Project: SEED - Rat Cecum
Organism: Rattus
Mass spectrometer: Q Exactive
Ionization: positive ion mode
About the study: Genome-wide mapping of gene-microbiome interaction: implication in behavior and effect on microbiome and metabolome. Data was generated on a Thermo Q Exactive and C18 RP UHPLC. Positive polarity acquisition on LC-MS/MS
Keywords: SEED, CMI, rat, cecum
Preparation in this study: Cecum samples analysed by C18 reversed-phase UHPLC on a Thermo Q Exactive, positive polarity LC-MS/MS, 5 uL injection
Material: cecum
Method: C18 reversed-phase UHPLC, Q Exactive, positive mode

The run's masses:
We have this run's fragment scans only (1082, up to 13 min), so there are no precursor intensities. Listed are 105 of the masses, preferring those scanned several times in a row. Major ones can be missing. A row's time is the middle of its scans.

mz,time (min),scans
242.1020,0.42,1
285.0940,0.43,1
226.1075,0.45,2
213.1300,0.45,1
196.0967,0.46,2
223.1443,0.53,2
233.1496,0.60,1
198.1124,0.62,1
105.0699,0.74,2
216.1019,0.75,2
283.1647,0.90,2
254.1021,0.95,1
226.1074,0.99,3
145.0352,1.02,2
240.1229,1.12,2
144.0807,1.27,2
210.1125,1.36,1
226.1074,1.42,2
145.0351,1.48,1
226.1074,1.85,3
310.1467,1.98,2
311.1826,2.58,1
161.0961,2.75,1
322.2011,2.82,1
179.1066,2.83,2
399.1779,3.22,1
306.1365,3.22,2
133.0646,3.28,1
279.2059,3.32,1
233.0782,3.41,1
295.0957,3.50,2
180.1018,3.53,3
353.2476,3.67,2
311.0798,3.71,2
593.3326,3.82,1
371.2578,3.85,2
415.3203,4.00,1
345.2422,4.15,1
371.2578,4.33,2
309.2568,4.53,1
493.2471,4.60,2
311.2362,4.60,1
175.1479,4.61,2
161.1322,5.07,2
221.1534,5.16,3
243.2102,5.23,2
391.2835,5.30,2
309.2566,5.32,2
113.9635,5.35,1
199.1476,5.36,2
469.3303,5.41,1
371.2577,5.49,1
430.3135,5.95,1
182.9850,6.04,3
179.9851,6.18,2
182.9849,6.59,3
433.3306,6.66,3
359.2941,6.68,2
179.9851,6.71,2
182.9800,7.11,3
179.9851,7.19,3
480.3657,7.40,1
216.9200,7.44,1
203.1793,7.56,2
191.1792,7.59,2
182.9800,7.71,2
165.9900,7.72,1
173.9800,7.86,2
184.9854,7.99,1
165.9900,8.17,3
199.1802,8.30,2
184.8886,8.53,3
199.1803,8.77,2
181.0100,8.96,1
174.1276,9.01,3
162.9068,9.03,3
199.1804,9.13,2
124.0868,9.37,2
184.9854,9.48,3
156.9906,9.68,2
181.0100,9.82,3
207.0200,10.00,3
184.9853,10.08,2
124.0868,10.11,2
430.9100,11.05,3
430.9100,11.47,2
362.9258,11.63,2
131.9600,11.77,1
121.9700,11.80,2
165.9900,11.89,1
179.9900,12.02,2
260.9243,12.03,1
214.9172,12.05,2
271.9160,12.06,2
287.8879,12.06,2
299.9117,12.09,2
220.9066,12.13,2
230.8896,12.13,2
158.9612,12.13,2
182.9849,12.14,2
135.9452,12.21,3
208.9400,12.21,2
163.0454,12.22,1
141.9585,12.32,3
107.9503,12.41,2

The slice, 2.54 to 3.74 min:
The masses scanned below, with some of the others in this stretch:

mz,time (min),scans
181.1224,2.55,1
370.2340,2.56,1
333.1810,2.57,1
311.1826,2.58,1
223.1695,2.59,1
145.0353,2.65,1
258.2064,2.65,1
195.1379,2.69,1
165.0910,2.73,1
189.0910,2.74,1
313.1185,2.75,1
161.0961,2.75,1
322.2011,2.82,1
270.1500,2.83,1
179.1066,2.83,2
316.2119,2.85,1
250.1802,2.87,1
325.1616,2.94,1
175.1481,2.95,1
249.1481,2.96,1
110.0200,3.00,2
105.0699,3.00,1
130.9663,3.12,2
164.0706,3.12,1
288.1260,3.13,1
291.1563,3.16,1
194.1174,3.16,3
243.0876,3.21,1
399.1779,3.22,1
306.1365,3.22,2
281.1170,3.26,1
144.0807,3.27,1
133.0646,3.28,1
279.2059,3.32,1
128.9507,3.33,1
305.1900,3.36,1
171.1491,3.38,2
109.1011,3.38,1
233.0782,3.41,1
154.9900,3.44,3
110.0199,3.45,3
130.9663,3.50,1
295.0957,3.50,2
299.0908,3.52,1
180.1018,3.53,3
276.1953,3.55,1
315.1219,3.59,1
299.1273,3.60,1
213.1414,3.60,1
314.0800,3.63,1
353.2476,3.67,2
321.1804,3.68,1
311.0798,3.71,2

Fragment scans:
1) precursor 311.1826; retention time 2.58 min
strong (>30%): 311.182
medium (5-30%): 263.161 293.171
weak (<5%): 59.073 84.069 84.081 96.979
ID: Losses from the precursor: H2O to 293.171. By mass alone: 84.081 C5H10N+. No confident formula. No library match.

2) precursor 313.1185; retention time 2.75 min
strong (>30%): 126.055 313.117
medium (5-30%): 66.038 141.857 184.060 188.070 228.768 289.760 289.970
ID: Ion C17H17N2O4+, likely [M+H]+ of C17H16N2O4; structure open. A better scan would help confirm this. Estimated probability 0.83.
Possible structures for C17H16N2O4 [M+H]+ (probability):
Calipyridone C, Cc1cc(O)cc(=O)n1C(Cc1c[nH]c2ccccc12)C(=O)O (42%)
something else (58%)
Peak formulas, by exact mass:
m/z 126.055 C6H8NO2+ (loss of C11H9NO2)
m/z 184.060 C8H10NO4+ (loss of C9H7N)
m/z 188.070 C11H10NO2+ (loss of C6H7NO2)
m/z 313.117 precursor

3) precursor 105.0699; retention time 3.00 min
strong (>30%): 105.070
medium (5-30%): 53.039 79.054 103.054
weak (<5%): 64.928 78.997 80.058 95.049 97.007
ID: Ion formula C8H9+; adduct and structure open.

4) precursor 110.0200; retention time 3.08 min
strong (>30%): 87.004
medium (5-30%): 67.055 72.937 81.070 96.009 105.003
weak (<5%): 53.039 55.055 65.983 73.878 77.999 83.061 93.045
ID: Reads as inorganic or metal-containing ion. A better scan would help confirm this. Estimated probability 0.90.

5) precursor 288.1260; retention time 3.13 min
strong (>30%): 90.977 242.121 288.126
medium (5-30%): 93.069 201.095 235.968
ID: Tentative composition C13H22NO4S+. Estimated probability 0.68.
Peak formulas, by exact mass:
m/z 93.069 C7H9+ (loss of C6H13NO4S)
m/z 201.095 C10H17O2S+ (loss of C3H5NO2)
m/z 242.121 C12H20NO2S+ (loss of CH2O2)
m/z 288.126 precursor

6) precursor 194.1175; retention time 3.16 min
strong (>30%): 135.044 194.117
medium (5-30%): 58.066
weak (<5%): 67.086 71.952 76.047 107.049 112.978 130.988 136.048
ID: Tentatively (4-carboxyphenyl)methyl-trimethylazanium, C[N+](C)(C)Cc1ccc(C(=O)O)cc1 (C11H16NO2, [M]+). Estimated probability 0.57.
Possible structures for C11H16NO2 [M]+ (probability):
(4-carboxyphenyl)methyl-trimethylazanium, C[N+](C)(C)Cc1ccc(C(=O)O)cc1 (57%)
(3-carboxyphenyl)methyl-trimethylazanium, C[N+](C)(C)Cc1cccc(C(=O)O)c1 (6%)
something else (37%)
Peak formulas, by exact mass:
m/z 58.066 C3H8N+ (loss of C8H8O2)
m/z 135.044 C8H7O2+ (loss of C3H9N)
m/z 194.117 precursor

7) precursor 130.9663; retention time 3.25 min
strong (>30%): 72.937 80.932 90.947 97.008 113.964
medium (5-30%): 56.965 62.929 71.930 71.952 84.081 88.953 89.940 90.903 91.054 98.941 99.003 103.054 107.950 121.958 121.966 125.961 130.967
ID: Reads as inorganic or metal-containing ion. Estimated probability 0.80.

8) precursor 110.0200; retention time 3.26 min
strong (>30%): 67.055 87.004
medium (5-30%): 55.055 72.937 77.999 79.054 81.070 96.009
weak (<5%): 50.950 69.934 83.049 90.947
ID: Reads as inorganic or metal-containing ion. A better scan would help confirm this. Estimated probability 0.90.

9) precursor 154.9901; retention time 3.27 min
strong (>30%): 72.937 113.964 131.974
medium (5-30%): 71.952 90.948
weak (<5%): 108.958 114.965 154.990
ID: Reads as inorganic or metal-containing ion. Estimated probability 0.80.

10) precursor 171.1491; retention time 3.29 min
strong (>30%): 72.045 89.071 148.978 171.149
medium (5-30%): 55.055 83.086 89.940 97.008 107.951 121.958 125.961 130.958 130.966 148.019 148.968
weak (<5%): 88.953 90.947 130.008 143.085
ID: Tentatively 3-Cyclohexyl-1,1-dimethylurea, CN(C)C(=O)NC1CCCCC1 (C9H18N2O, [M+H]+). Estimated probability 0.50.
Possible structures for C9H18N2O [M+H]+ (probability):
3-Cyclohexyl-1,1-dimethylurea, CN(C)C(=O)NC1CCCCC1 (50%)
something else (50%)
Peak formulas, by exact mass:
m/z 55.055 C4H7+ (loss of C5H12N2O)
m/z 72.045 C3H6NO+ (loss of C6H13N)
m/z 83.086 C6H11+ (loss of C3H8N2O)
m/z 89.071 C3H9N2O+ (loss of C6H10)
m/z 171.149 precursor

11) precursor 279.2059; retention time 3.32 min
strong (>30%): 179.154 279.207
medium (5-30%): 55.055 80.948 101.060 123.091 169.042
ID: Tentative composition C16H27N2O2+. Estimated probability 0.87.
Peak formulas, by exact mass:
m/z 55.055 C4H7+
m/z 101.060 C5H9O2+ (loss of C11H18N2)
m/z 123.091 C7H11N2+ (loss of C9H16O2)
m/z 179.154 C11H19N2+ (loss of C5H8O2)
m/z 279.207 precursor

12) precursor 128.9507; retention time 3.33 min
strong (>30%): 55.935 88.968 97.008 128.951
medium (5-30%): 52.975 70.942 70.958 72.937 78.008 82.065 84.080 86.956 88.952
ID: Reads as inorganic or metal-containing ion. Estimated probability 0.80.

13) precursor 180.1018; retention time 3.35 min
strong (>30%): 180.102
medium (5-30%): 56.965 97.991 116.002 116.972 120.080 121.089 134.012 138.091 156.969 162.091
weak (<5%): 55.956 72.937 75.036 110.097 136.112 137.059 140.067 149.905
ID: Ion formula C10H14NO2+; adduct and structure open.

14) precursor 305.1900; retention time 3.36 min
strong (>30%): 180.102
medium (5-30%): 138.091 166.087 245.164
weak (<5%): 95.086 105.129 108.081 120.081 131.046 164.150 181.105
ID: No confident formula. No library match.

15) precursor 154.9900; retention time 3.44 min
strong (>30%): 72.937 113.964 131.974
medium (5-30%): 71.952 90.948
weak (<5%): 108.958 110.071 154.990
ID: Reads as inorganic or metal-containing ion. Estimated probability 0.80.

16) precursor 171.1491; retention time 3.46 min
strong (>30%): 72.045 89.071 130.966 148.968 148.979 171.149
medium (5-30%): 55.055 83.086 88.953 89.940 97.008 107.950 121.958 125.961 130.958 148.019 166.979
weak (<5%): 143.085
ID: Ion C9H19N2O+, likely [M+H]+ of C9H18N2O; structure open.

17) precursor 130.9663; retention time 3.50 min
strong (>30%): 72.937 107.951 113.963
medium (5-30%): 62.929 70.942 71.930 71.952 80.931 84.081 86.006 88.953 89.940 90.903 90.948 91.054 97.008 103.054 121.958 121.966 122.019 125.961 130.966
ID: Reads as inorganic or metal-containing ion. Estimated probability 0.80.

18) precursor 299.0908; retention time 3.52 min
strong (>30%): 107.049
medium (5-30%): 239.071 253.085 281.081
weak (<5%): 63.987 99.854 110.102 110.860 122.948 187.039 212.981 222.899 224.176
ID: Ion C17H15O5+, likely [M+H]+ of C17H14O5; structure open. Estimated probability 0.85.
Possible structures for C17H14O5 [M+H]+ (probability):
O=C1C=C(c2ccc(O)cc2O)C(Cc2ccc(O)cc2)O1 (49%)
O=C(O)C=C1c2ccc(O)cc2OC1Cc1ccc(O)cc1 (4%)
O=C1OC(Cc2ccc(O)cc2)C(c2ccc(O)cc2)=C1O (3%)
something else (44%)
Peak formulas, by exact mass:
m/z 107.049 C7H7O+ (loss of C10H8O4)
m/z 239.071 C15H11O3+ (loss of C2H4O2)
m/z 253.085 C16H13O3+ (loss of CH2O2)
m/z 281.081 C17H13O4+ (loss of H2O)

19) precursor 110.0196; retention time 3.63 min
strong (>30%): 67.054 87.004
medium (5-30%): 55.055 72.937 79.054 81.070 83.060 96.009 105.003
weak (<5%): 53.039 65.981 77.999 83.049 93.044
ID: Reads as inorganic or metal-containing ion. A better scan would help confirm this. Estimated probability 0.90.

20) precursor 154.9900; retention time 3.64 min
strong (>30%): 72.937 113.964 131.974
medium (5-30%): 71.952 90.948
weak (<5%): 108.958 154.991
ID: Reads as inorganic or metal-containing ion. Estimated probability 0.80.

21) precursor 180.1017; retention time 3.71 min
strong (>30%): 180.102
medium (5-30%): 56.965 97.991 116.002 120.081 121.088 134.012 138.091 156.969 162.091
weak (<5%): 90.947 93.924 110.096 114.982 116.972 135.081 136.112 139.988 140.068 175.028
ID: Ion formula C10H14NO2+; adduct and structure open.

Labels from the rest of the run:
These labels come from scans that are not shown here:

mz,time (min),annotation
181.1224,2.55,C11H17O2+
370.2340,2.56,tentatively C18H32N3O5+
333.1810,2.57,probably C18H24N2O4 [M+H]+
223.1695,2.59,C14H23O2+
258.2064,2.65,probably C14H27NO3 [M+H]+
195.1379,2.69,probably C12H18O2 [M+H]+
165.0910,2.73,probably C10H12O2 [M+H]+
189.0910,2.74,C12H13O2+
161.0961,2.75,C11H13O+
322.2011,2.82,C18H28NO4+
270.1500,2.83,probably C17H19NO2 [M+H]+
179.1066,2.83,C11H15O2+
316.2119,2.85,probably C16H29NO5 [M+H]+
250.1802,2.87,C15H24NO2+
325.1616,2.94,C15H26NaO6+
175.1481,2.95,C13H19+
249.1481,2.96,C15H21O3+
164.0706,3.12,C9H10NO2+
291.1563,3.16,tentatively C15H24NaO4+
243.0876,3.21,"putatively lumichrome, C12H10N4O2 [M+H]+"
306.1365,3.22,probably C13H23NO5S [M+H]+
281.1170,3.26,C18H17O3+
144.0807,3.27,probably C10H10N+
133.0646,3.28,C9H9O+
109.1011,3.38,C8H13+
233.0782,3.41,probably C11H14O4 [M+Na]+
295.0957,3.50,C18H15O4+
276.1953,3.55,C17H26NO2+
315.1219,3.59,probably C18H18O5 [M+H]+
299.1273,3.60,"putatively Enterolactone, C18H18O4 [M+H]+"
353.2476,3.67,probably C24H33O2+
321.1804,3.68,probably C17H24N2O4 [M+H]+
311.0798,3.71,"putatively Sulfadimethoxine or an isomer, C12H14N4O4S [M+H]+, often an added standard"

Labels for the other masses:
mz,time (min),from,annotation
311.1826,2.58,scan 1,unknown
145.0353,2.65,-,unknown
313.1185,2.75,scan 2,probably C17H16N2O4 [M+H]+
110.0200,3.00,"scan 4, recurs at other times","probably an inorganic or metal-containing ion (perhaps background, or a peak's tail)"
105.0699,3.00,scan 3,probably C8H9+
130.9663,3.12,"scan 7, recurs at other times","probably an inorganic or metal-containing ion (perhaps background, or a peak's tail)"
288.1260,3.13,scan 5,tentatively C13H22NO4S+
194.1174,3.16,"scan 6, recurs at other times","tentatively (4-carboxyphenyl)methyl-trimethylazanium, C11H16NO2 [M]+, usually a lab contaminant (perhaps background, or a peak's tail)"
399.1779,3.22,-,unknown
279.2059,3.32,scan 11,tentatively C16H27N2O2+
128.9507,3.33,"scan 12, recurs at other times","probably an inorganic or metal-containing ion (perhaps background, or a peak's tail)"
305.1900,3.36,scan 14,unknown
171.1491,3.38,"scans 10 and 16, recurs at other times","tentatively 3-Cyclohexyl-1,1-dimethylurea, C9H18N2O [M+H]+ (perhaps background, or a peak's tail)"
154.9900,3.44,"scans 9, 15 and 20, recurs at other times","probably an inorganic or metal-containing ion (perhaps background, or a peak's tail)"
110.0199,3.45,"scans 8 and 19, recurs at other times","probably an inorganic or metal-containing ion (perhaps background, or a peak's tail)"
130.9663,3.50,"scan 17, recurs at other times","probably an inorganic or metal-containing ion (perhaps background, or a peak's tail)"
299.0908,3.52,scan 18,probably C17H14O5 [M+H]+
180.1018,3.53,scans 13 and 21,probably C10H14NO2+
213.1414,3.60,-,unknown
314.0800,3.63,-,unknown